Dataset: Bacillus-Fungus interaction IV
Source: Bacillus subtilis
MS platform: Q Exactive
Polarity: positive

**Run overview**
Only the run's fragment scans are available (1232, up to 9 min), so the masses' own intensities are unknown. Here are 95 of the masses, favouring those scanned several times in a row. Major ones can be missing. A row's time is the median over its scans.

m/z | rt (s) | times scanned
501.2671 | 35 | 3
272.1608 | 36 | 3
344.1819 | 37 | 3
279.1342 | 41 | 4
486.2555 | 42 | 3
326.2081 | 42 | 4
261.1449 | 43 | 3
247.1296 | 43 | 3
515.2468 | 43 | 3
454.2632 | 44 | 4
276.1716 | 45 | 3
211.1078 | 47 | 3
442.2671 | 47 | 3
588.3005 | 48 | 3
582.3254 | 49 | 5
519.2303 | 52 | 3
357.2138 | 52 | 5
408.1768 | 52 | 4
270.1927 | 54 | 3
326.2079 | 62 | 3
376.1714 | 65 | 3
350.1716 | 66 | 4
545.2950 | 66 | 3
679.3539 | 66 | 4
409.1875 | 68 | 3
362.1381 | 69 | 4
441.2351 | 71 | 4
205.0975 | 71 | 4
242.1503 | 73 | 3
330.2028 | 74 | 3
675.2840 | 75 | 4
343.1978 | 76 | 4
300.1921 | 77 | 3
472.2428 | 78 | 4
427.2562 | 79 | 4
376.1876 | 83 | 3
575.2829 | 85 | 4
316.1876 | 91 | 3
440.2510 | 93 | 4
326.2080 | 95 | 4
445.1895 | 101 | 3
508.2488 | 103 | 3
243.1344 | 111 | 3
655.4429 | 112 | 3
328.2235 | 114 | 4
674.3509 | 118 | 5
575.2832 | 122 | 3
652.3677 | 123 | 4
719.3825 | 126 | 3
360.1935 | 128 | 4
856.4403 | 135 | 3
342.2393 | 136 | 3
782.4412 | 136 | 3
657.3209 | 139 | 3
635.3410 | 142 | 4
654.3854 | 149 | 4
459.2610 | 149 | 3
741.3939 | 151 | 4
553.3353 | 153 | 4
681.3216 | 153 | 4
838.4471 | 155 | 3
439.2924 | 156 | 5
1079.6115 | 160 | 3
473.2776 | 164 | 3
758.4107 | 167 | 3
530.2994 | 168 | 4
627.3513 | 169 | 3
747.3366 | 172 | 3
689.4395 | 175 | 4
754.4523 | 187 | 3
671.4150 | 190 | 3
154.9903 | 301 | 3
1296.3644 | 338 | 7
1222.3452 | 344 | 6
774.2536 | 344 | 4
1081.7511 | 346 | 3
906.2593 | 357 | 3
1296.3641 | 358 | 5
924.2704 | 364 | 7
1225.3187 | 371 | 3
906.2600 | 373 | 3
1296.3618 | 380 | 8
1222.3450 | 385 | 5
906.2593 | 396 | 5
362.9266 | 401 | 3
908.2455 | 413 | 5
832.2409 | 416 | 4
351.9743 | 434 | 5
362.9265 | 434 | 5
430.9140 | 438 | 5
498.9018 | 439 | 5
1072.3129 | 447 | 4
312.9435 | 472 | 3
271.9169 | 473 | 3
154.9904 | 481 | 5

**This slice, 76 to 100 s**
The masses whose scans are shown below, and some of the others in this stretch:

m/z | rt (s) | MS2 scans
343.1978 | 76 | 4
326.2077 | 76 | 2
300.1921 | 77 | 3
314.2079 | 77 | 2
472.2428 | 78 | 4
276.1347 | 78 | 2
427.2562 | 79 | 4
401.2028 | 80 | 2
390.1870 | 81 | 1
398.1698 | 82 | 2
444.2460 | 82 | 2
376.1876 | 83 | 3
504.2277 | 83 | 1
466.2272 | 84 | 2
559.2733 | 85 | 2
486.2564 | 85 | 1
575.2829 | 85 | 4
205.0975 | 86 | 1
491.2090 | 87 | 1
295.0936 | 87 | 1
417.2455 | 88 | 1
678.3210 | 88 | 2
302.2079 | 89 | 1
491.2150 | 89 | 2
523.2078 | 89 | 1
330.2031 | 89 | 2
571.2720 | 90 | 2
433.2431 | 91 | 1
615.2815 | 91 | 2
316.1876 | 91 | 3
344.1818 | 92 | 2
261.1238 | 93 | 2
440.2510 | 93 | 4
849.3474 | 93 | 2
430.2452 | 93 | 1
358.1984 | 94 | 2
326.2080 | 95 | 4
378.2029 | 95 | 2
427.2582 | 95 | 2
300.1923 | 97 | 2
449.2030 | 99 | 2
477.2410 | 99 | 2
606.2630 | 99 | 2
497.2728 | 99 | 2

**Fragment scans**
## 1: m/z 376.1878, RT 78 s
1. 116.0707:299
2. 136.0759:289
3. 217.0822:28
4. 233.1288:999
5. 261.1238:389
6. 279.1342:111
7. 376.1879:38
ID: [M+H]+ of C19H25N3O5; probably Pro-Tyr-Pro, O=C(NC(Cc1ccc(O)cc1)C(=O)N1CCCC1C(=O)O)C1CCCN1 or a near isomer. Estimated probability 0.73.
Peak formulas, by exact mass: m/z 116.0707 C5H10NO2+ | m/z 136.0759 C8H10NO+ | m/z 233.1288 C13H17N2O2+ | m/z 261.1238 C14H17N2O3+ | m/z 279.1342 C14H19N2O4+ loss of C5H7NO | m/z 376.1879 C19H26N3O5+ (precursor)

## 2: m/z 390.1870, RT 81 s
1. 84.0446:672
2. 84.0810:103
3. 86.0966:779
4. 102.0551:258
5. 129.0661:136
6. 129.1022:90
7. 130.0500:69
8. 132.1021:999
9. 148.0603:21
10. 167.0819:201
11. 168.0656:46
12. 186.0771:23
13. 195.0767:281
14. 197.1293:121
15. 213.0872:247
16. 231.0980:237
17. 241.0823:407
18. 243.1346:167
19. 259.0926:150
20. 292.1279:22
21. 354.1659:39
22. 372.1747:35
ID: Tentatively Glu-Glu-Leu, CC(C)CC(NC(=O)C(CCC(=O)O)NC(=O)C(N)CCC(=O)O)C(=O)O or a related isomer (C16H27N3O8, [M+H]+). Estimated probability 0.52. Likely class: Polypeptides.
Peak formulas, by exact mass: m/z 84.0446 C4H6NO+ | m/z 84.0810 C5H10N+ | m/z 86.0966 C5H12N+ | m/z 102.0551 C4H8NO2+ | m/z 129.0661 C5H9N2O2+ | m/z 129.1022 C6H13N2O+ | m/z 130.0500 C5H8NO3+ | m/z 132.1021 C6H14NO2+ | m/z 167.0819 C8H11N2O2+ | m/z 168.0656 C8H10NO3+ | m/z 195.0767 C9H11N2O3+ | m/z 197.1293 C10H17N2O2+ | m/z 213.0872 C9H13N2O4+ | m/z 231.0980 C9H15N2O5+ | m/z 241.0823 C10H13N2O5+ | m/z 243.1346 C11H19N2O4+ | m/z 259.0926 C10H15N2O6+
Structure candidates for C16H27N3O8 [M+H]+, most likely first: Glu-Glu-Leu, CC(C)CC(NC(=O)C(CCC(=O)O)NC(=O)C(N)CCC(=O)O)C(=O)O (34%) | Glu-Glu-Ile, CCC(C)C(NC(=O)C(CCC(=O)O)NC(=O)C(N)CCC(=O)O)C(=O)O (10%) | something else (56%)

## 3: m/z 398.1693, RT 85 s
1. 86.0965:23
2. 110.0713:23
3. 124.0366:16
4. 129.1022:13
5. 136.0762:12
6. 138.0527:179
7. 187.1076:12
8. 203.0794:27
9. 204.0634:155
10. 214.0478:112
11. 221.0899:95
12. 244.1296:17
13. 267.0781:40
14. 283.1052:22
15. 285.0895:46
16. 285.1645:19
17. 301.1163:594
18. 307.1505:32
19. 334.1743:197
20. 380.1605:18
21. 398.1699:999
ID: Elutes with scan 1, and together they fit one molecule, C19H25N3O5, as [M+H]+ there and [M+Na]+ here. Tentatively Pro-Tyr-Pro, O=C(NC(Cc1ccc(O)cc1)C(=O)N1CCCC1C(=O)O)C1CCCN1 or a related isomer (C19H25N3O5, [M+Na]+). This ion alone may not settle the call. Estimated probability 0.68.
Peak formulas, by exact mass: m/z 138.0527 C5H9NNaO2+ | m/z 203.0794 C9H12N2NaO2+ | m/z 204.0634 C9H11NNaO3+ | m/z 214.0478 C10H9NNaO3+ | m/z 221.0899 C9H14N2NaO3+ | m/z 301.1163 C14H18N2NaO4+ loss of C5H7NO | m/z 398.1699 C19H25N3NaO5+ (precursor)

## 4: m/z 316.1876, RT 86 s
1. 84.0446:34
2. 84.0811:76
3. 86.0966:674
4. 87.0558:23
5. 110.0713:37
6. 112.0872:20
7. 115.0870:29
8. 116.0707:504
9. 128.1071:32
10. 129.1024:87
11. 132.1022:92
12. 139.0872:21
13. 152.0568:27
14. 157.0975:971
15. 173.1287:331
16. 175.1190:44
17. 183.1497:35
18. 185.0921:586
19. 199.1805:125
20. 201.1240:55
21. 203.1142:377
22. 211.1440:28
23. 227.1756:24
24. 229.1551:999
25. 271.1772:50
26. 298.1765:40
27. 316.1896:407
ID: Ion C14H26N3O5+, likely [M+H]+ of C14H25N3O5; structure open. Estimated probability 0.96.
Peak formulas, by exact mass: m/z 84.0811 C5H10N+ | m/z 86.0966 C5H12N+ | m/z 116.0707 C5H10NO2+ | m/z 129.1024 C6H13N2O+ | m/z 132.1022 C6H14NO2+ | m/z 157.0975 C7H13N2O2+ | m/z 173.1287 C8H17N2O2+ | m/z 185.0921 C8H13N2O3+ | m/z 199.1805 C11H23N2O+ | m/z 201.1240 C9H17N2O3+ | m/z 229.1551 C11H21N2O3+ loss of C3H5NO2 | m/z 298.1765 C14H24N3O4+ loss of H2O | m/z 316.1896 C14H26N3O5+ (precursor)

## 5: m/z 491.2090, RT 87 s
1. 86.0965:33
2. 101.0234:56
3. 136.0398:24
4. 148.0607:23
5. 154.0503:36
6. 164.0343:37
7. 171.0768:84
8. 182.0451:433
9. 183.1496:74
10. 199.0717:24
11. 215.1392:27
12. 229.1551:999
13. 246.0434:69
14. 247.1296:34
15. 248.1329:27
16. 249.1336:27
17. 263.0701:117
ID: Ion formula probably C21H32N4NaO8+. This ion alone may not settle the call. Estimated probability 0.60.
Peak formulas, by exact mass: m/z 101.0234 C4H5O3+ | m/z 171.0768 C7H11N2O3+ | m/z 182.0451 C8H8NO4+ | m/z 183.1496 C10H19N2O+ | m/z 229.1551 C11H21N2O3+ | m/z 263.0701 C17H11O3+

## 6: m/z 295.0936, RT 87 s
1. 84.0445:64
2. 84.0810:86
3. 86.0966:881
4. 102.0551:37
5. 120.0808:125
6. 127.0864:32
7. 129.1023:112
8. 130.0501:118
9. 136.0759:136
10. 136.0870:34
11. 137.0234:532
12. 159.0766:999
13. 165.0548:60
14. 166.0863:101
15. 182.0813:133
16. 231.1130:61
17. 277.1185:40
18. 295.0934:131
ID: Ion C13H15N2O6+, likely [M+H]+ of C13H14N2O6; structure open. Estimated probability 0.75.
Peak formulas, by exact mass: m/z 84.0445 C4H6NO+ | m/z 84.0810 C5H10N+ | m/z 120.0808 C8H10N+ | m/z 130.0501 C5H8NO3+ | m/z 136.0759 C8H10NO+ | m/z 137.0234 C7H5O3+ | m/z 159.0766 C6H11N2O3+ | m/z 165.0548 C9H9O3+ | m/z 166.0863 C9H12NO2+ | m/z 182.0813 C9H12NO3+ | m/z 295.0934 C13H15N2O6+ (precursor)

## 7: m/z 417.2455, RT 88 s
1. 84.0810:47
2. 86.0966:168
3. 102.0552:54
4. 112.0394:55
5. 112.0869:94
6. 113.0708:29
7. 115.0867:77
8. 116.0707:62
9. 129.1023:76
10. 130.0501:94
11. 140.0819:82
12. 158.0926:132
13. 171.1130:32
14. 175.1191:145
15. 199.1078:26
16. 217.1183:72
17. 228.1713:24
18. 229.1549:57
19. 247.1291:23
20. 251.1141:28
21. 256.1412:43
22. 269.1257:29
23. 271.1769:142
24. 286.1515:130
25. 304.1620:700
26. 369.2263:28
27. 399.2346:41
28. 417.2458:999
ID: Small ions: 158.0926 C6H12N3O2+, 140.0819 C6H10N3O+, 130.0501 C5H8NO3+, 116.0707 C5H10NO2+, 115.0867 C5H11N2O+, 112.0869 C5H10N3+, 112.0394 C5H6NO2+, 102.0552 C4H8NO2+, 86.0966 C5H12N+, 84.0810 C5H10N+. Possible markers: 86.0966 (leucine or isoleucine immonium). Candidate ion formulas, none certain: C17H33N6O6+, score 0.23. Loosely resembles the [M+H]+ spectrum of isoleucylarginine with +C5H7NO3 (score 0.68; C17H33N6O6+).

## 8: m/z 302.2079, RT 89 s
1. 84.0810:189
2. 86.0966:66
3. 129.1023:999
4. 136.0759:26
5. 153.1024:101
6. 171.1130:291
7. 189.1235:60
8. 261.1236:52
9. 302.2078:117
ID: Ion C14H28N3O4+, likely [M+H]+ of C14H27N3O4; structure open. Estimated probability 0.99.
Peak formulas, by exact mass: m/z 84.0810 C5H10N+ | m/z 86.0966 C5H12N+ | m/z 129.1023 C6H13N2O+ | m/z 153.1024 C8H13N2O+ | m/z 171.1130 C8H15N2O2+ | m/z 189.1235 C8H17N2O3+ | m/z 302.2078 C14H28N3O4+ (precursor)
Structure candidates for C14H27N3O4 [M+H]+, most likely first: CC(=O)NC(CCCCN)C(=O)NC(CC(C)C)C(=O)O (in silico) (8%) | CCC(C)C(NC(=O)C(CCCCN)NC(C)=O)C(=O)O (in silico) (3%) | something else (89%)

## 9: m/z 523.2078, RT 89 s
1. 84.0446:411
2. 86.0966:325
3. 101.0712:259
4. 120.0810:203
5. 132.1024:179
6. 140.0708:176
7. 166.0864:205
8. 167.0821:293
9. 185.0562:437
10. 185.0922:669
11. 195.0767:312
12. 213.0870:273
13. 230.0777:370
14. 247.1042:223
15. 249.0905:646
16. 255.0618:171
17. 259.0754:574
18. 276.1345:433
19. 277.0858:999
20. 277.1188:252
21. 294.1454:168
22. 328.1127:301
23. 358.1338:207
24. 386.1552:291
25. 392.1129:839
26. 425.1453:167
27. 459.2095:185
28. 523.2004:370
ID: Small ions: 140.0708 C7H10NO2+, 132.1024 C6H14NO2+, 120.0810 C8H10N+, 101.0712 C4H9N2O+, 86.0966 C5H12N+, 84.0446 C4H6NO+. Possible markers: 120.0810 (phenylalanine immonium), 84.0446 (glutamate or glutamine fragment). Candidate ion formulas, none certain: C28H31N2O8+, score 0.42.

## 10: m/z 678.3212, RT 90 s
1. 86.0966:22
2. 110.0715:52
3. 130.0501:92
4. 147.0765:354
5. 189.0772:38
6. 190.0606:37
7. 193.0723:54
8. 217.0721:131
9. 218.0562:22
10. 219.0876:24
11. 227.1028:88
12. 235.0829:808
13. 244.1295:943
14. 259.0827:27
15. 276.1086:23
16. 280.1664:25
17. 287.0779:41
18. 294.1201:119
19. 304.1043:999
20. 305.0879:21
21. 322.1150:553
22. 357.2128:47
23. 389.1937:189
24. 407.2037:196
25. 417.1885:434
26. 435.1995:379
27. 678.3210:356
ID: Ion formula probably C29H44N9O10+. Estimated probability 0.85. Likely class: Polypeptides.
Peak formulas, by exact mass: m/z 110.0715 C5H8N3+ | m/z 130.0501 C5H8NO3+ | m/z 147.0765 C5H11N2O3+ | m/z 193.0723 C8H9N4O2+ | m/z 217.0721 C10H9N4O2+ | m/z 227.1028 C10H15N2O4+ | m/z 235.0829 C10H11N4O3+ | m/z 244.1295 C10H18N3O4+ | m/z 678.3210 C29H44N9O10+ (precursor)

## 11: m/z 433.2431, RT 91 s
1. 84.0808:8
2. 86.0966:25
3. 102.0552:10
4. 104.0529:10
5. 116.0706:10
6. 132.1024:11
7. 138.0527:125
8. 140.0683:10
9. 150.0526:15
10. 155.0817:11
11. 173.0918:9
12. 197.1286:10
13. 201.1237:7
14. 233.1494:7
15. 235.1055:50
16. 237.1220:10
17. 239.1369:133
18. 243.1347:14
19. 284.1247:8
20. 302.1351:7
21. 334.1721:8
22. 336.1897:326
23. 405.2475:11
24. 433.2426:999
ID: Tentatively CC(C)C(N)C(=O)NC(C(=O)N1CCCC1C(=O)N1CCCC1C(=O)O)C(C)C or a related isomer (C20H34N4O5, [M+Na]+). Estimated probability 0.65. Likely class: Polypeptides.
Peak formulas, by exact mass: m/z 86.0966 C5H12N+ | m/z 138.0527 C5H9NNaO2+ | m/z 150.0526 C6H9NNaO2+ | m/z 235.1055 C10H16N2NaO3+ | m/z 239.1369 C10H20N2NaO3+ | m/z 336.1897 C15H27N3NaO4+ loss of C5H7NO | m/z 433.2426 C20H34N4NaO5+ (precursor)

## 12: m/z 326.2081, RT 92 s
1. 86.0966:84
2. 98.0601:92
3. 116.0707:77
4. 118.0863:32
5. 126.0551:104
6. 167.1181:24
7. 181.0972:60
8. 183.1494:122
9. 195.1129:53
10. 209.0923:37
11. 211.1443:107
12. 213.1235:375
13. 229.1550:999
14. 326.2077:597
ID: Ion C16H28N3O4+, likely [M+H]+ of C16H27N3O4; structure open. Estimated probability 0.95.
Peak formulas, by exact mass: m/z 86.0966 C5H12N+ | m/z 98.0601 C5H8NO+ | m/z 116.0707 C5H10NO2+ | m/z 126.0551 C6H8NO2+ | m/z 181.0972 C9H13N2O2+ | m/z 183.1494 C10H19N2O+ | m/z 195.1129 C10H15N2O2+ | m/z 211.1443 C11H19N2O2+ | m/z 213.1235 C10H17N2O3+ | m/z 229.1550 C11H21N2O3+ loss of C5H7NO | m/z 326.2077 C16H28N3O4+ (precursor)
Structure candidates for C16H27N3O4 [M+H]+, most likely first: Pro-Ile-Pro, CCC(C)C(NC(=O)C1CCCN1)C(=O)N1CCCC1C(=O)O (20%) | Pro-Pro-Ile, CCC(C)C(NC(=O)C1CCCN1C(=O)C1CCCN1)C(=O)O (11%) | Pro-Leu-Pro, CC(C)CC(NC(=O)C1CCCN1)C(=O)N1CCCC1C(=O)O (8%) | Pro-Pro-Leu, CC(C)CC(NC(=O)C1CCCN1C(=O)C1CCCN1)C(=O)O (5%) | something else (56%)

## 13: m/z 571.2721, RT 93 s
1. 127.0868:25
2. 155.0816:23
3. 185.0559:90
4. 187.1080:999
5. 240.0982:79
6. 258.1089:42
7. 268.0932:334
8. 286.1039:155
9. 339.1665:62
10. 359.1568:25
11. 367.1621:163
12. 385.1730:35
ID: Ion C24H39N6O10+, likely [M+H]+ of C24H38N6O10; structure open. Estimated probability 0.83.
Peak formulas, by exact mass: m/z 185.0559 C7H9N2O4+ | m/z 187.1080 C8H15N2O3+ | m/z 240.0982 C10H14N3O4+ | m/z 258.1089 C10H16N3O5+ | m/z 268.0932 C11H14N3O5+ | m/z 286.1039 C11H16N3O6+

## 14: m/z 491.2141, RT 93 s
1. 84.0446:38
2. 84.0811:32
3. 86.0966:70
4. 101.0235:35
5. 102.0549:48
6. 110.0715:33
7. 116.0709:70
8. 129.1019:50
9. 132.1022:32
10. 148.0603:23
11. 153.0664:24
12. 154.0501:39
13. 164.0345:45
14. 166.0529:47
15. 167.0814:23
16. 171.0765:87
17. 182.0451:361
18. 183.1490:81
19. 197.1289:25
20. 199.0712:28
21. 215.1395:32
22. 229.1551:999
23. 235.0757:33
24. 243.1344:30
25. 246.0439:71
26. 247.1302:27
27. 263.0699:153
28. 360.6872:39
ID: Small ions: 171.0765 C7H11N2O3+, 116.0709 C5H10NO2+, 86.0966 C5H12N+.

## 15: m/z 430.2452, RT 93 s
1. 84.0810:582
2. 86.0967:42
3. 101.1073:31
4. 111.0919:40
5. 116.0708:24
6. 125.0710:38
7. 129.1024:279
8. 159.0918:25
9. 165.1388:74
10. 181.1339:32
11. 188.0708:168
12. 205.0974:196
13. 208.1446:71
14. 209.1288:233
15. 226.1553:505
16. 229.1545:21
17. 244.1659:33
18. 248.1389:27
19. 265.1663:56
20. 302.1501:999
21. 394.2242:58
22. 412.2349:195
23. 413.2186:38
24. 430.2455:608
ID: [M+H]+ of C22H31N5O4; probably NCCCCC(N)C(=O)N1CCCC1C(=O)NC(Cc1c[nH]c2ccccc12)C(=O)O or a near isomer. Estimated probability 0.72. Likely class: Carboxylic acids and derivatives.
Peak formulas, by exact mass: m/z 84.0810 C5H10N+ | m/z 86.0967 C5H12N+ | m/z 129.1024 C6H13N2O+ | m/z 165.1388 C10H17N2+ | m/z 188.0708 C11H10NO2+ | m/z 205.0974 C11H13N2O2+ | m/z 208.1446 C11H18N3O+ | m/z 209.1288 C11H17N2O2+ | m/z 226.1553 C11H20N3O2+ | m/z 265.1663 C13H21N4O2+ | m/z 302.1501 C16H20N3O3+ | m/z 394.2242 C22H28N5O2+ loss of 2 H2O | m/z 412.2349 C22H30N5O3+ loss of H2O | m/z 430.2455 C22H32N5O4+ (precursor)

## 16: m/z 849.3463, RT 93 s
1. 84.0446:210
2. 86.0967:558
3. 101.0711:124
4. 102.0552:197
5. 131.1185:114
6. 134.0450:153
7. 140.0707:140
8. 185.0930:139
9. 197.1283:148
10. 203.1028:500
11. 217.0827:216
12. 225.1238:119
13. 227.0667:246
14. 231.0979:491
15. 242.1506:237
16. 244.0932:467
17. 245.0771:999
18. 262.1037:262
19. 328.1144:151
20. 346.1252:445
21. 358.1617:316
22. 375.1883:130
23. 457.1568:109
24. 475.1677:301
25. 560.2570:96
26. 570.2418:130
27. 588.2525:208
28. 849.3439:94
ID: Ion C33H53N8O18+, likely [M+H]+ of C33H52N8O18; structure open. Estimated probability 0.86.
Peak formulas, by exact mass: m/z 84.0446 C4H6NO+ | m/z 86.0967 C5H12N+ | m/z 101.0711 C4H9N2O+ | m/z 102.0552 C4H8NO2+ | m/z 131.1185 C6H15N2O+ | m/z 134.0450 C4H8NO4+ | m/z 140.0707 C7H10NO2+ | m/z 185.0930 C8H13N2O3+ | m/z 197.1283 C10H17N2O2+ | m/z 203.1028 C8H15N2O4+ | m/z 225.1238 C11H17N2O3+ | m/z 231.0979 C9H15N2O5+ | m/z 242.1506 C11H20N3O3+ | m/z 849.3439 C33H53N8O18+ (precursor)

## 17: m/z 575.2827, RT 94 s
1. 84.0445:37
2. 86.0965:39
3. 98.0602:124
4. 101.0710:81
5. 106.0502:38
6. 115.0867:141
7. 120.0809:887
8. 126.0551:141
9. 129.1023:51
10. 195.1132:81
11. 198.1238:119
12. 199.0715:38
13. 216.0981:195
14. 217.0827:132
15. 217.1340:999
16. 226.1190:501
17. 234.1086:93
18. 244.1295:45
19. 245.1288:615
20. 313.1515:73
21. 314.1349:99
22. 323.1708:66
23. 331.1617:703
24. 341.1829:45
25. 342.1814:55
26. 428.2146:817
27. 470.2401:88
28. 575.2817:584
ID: [M+H]+ of C27H38N6O8; probably NC(=O)CCC(NC(=O)C1CCCN1C(=O)C1CCCN1C(=O)C(N)Cc1ccccc1)C(=O)NC(CO)C(=O)O or a near isomer. Estimated probability 0.78. Likely class: Polypeptides.
Peak formulas, by exact mass: m/z 98.0602 C5H8NO+ | m/z 101.0710 C4H9N2O+ | m/z 115.0867 C5H11N2O+ | m/z 120.0809 C8H10N+ | m/z 126.0551 C6H8NO2+ | m/z 129.1023 C6H13N2O+ | m/z 195.1132 C10H15N2O2+ | m/z 198.1238 C9H16N3O2+ | m/z 216.0981 C8H14N3O4+ | m/z 217.1340 C13H17N2O+ | m/z 226.1190 C10H16N3O3+ | m/z 234.1086 C8H16N3O5+ | m/z 244.1295 C10H18N3O4+ | m/z 245.1288 C14H17N2O2+ | m/z 313.1515 C13H21N4O5+ | m/z 314.1349 C13H20N3O6+ | m/z 331.1617 C13H23N4O6+ | m/z 341.1829 C15H25N4O5+ | m/z 342.1814 C19H24N3O3+ | m/z 428.2146 C18H30N5O7+ | m/z 470.2401 C24H32N5O5+ | m/z 575.2817 C27H39N6O8+ (precursor)

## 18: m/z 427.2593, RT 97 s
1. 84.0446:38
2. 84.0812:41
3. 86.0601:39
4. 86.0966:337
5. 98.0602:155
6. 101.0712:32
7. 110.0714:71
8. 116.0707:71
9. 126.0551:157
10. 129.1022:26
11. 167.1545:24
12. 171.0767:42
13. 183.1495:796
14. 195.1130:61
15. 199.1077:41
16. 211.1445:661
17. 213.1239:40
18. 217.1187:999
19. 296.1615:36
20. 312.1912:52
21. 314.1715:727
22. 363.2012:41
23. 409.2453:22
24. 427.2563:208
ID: Small ions: 126.0551 C6H8NO2+, 116.0707 C5H10NO2+, 110.0714 C5H8N3+, 98.0602 C5H8NO+, 86.0966 C5H12N+. Possible markers: 86.0966 (leucine or isoleucine immonium).

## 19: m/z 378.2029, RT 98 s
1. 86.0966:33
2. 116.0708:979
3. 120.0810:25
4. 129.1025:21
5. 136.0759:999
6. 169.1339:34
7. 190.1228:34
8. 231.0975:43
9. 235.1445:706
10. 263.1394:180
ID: Ion C19H28N3O5+, likely [M+H]+ of C19H27N3O5; structure open. Estimated probability 0.98. Likely class: Carboxylic acids and derivatives.
Peak formulas, by exact mass: m/z 116.0708 C5H10NO2+ | m/z 136.0759 C8H10NO+ | m/z 231.0975 C9H15N2O5+ | m/z 235.1445 C13H19N2O2+ | m/z 263.1394 C14H19N2O3+
Structure candidates for C19H27N3O5 [M+H]+, most likely first: Val-Tyr-Pro, CC(C)C(N)C(=O)NC(Cc1ccc(O)cc1)C(=O)N1CCCC1C(=O)O (27%) | Tyr-Val-Pro, CC(C)C(NC(=O)C(N)Cc1ccc(O)cc1)C(=O)N1CCCC1C(=O)O (20%) | something else (53%)

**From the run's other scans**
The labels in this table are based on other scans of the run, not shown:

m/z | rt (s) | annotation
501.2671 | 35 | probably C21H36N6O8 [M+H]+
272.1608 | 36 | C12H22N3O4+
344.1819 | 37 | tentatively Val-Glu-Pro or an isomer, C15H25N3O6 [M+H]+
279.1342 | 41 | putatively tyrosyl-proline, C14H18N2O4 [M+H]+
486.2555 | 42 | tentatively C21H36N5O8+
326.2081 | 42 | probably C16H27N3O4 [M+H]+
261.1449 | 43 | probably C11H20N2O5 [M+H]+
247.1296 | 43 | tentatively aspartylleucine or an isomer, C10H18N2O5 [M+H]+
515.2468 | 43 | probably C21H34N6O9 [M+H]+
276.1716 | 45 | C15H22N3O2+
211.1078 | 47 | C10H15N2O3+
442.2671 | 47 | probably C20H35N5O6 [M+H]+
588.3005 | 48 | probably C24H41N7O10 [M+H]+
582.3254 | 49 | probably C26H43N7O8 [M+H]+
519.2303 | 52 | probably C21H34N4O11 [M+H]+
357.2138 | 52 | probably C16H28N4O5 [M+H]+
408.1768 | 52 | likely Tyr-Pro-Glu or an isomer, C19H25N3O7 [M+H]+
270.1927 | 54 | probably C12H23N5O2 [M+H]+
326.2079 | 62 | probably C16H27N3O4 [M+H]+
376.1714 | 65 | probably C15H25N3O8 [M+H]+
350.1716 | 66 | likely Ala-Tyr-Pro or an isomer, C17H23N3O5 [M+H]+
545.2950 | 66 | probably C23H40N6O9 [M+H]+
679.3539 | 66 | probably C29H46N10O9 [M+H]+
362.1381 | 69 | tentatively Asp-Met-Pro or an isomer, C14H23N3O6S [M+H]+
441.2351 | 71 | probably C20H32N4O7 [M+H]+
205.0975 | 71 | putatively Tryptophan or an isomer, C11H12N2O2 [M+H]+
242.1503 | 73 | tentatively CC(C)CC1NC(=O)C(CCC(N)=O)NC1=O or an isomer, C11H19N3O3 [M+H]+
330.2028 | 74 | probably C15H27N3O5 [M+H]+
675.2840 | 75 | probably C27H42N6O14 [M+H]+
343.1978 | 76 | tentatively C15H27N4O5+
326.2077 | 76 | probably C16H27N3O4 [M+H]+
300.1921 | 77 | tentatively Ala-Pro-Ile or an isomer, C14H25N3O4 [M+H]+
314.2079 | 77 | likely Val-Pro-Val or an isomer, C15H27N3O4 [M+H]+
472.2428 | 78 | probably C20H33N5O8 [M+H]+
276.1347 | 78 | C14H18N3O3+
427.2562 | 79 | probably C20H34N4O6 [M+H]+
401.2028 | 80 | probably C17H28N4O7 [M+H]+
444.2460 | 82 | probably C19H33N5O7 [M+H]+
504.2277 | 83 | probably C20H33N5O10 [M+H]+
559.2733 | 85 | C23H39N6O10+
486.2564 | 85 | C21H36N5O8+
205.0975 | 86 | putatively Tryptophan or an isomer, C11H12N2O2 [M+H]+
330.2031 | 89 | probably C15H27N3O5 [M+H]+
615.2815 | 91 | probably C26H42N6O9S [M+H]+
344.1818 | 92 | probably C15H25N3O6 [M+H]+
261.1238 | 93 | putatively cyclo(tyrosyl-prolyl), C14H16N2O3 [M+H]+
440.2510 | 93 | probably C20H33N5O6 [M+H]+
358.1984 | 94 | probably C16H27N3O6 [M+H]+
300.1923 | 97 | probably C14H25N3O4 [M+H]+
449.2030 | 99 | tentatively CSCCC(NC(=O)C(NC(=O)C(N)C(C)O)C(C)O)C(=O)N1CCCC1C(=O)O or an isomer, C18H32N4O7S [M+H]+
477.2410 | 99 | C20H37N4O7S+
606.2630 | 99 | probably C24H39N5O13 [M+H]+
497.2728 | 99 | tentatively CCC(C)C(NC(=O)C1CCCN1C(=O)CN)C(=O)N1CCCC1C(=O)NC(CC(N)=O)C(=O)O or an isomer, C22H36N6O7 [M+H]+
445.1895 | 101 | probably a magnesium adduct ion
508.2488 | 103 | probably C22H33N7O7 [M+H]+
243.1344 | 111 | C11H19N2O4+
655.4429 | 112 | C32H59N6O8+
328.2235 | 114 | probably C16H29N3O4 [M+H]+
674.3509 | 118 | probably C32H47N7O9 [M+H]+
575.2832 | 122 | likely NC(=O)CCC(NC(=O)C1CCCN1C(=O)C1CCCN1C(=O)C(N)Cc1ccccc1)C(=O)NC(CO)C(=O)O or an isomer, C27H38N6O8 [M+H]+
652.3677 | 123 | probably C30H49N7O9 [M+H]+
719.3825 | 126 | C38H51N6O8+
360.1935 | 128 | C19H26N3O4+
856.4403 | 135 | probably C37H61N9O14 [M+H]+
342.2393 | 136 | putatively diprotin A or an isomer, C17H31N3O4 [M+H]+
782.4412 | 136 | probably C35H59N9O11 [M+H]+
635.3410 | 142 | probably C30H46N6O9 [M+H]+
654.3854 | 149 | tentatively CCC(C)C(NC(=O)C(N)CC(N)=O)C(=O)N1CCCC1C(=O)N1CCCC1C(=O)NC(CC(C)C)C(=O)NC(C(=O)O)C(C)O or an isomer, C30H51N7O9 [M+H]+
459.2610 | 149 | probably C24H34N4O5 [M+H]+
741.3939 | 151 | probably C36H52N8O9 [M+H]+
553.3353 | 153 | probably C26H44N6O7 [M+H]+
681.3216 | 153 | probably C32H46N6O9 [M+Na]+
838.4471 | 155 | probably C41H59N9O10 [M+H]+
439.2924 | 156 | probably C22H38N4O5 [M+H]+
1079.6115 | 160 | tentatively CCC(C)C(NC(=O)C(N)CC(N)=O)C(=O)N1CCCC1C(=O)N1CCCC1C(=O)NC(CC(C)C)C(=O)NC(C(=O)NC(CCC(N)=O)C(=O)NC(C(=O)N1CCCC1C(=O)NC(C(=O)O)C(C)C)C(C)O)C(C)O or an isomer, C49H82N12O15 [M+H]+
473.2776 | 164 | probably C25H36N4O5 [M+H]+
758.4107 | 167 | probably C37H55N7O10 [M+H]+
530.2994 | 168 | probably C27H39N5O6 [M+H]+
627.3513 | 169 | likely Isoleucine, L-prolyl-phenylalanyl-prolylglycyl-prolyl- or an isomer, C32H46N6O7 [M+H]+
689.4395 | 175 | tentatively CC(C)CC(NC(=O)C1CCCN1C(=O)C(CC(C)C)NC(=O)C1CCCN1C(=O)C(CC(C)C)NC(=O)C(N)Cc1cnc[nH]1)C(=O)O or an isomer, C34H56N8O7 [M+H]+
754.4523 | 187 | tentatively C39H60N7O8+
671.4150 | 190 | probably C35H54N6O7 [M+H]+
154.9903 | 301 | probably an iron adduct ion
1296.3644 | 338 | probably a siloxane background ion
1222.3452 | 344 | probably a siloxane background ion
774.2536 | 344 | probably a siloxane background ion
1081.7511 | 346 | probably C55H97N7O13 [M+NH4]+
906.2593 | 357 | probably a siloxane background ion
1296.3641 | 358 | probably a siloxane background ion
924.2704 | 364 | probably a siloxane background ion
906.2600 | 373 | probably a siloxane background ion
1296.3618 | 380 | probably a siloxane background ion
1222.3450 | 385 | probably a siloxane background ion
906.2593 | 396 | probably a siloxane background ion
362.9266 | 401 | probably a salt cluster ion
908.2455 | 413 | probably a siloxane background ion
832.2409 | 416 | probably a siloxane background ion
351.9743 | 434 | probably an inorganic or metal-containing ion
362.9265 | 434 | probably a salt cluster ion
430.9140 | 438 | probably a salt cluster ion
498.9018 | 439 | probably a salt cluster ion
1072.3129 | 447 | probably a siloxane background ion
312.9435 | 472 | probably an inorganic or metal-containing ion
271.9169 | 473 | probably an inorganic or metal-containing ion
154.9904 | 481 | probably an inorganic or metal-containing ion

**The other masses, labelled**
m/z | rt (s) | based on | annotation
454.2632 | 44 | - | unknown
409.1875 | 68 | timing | probably [2M+H]+ of the molecule that gives 205.0975 (putatively Tryptophan or an isomer)
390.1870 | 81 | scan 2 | tentatively Glu-Glu-Leu or an isomer, C16H27N3O8 [M+H]+
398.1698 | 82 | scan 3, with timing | probably [M+Na]+ of the molecule that gives 376.1876 (likely Pro-Tyr-Pro or an isomer)
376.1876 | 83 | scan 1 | likely Pro-Tyr-Pro or an isomer, C19H25N3O5 [M+H]+
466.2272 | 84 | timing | probably [M+Na]+ of the molecule that gives 444.2460 (C19H33N5O7)
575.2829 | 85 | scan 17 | likely NC(=O)CCC(NC(=O)C1CCCN1C(=O)C1CCCN1C(=O)C(N)Cc1ccccc1)C(=O)NC(CO)C(=O)O or an isomer, C27H38N6O8 [M+H]+
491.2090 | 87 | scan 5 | tentatively C21H32N4NaO8+
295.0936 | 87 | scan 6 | probably C13H14N2O6 [M+H]+
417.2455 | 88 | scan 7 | unknown
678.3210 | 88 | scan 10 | tentatively C29H44N9O10+
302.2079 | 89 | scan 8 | probably C14H27N3O4 [M+H]+
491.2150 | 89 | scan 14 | unknown
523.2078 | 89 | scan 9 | unknown
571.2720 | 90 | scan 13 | probably C24H38N6O10 [M+H]+
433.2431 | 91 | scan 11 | tentatively CC(C)C(N)C(=O)NC(C(=O)N1CCCC1C(=O)N1CCCC1C(=O)O)C(C)C or an isomer, C20H34N4O5 [M+Na]+
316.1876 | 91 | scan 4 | probably C14H25N3O5 [M+H]+
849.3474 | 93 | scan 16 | probably C33H52N8O18 [M+H]+
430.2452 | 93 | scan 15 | likely NCCCCC(N)C(=O)N1CCCC1C(=O)NC(Cc1c[nH]c2ccccc12)C(=O)O or an isomer, C22H31N5O4 [M+H]+
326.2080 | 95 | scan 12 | probably C16H27N3O4 [M+H]+
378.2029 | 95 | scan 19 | probably C19H27N3O5 [M+H]+
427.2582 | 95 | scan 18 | unknown
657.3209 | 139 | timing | probably [M+Na]+ of the molecule that gives 635.3410 (C30H46N6O9)
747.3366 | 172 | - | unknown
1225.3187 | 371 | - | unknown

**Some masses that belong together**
- At 71 s, 2 masses probably come from one molecule, putatively Tryptophan or an isomer (C11H12N2O2): 205.0975 [M+H]+ and 409.1875 [2M+H]+.
- At 82 s, 2 masses probably come from one molecule, C19H33N5O7: 444.2460 [M+H]+ and 466.2272 [M+Na]+.
- At 83 s, 2 masses probably come from one molecule, likely Pro-Tyr-Pro or an isomer (C19H25N3O5): 376.1876 [M+H]+ and 398.1698 [M+Na]+.
- At 142 s, 2 masses probably come from one molecule, C30H46N6O9: 635.3410 [M+H]+ and 657.3209 [M+Na]+.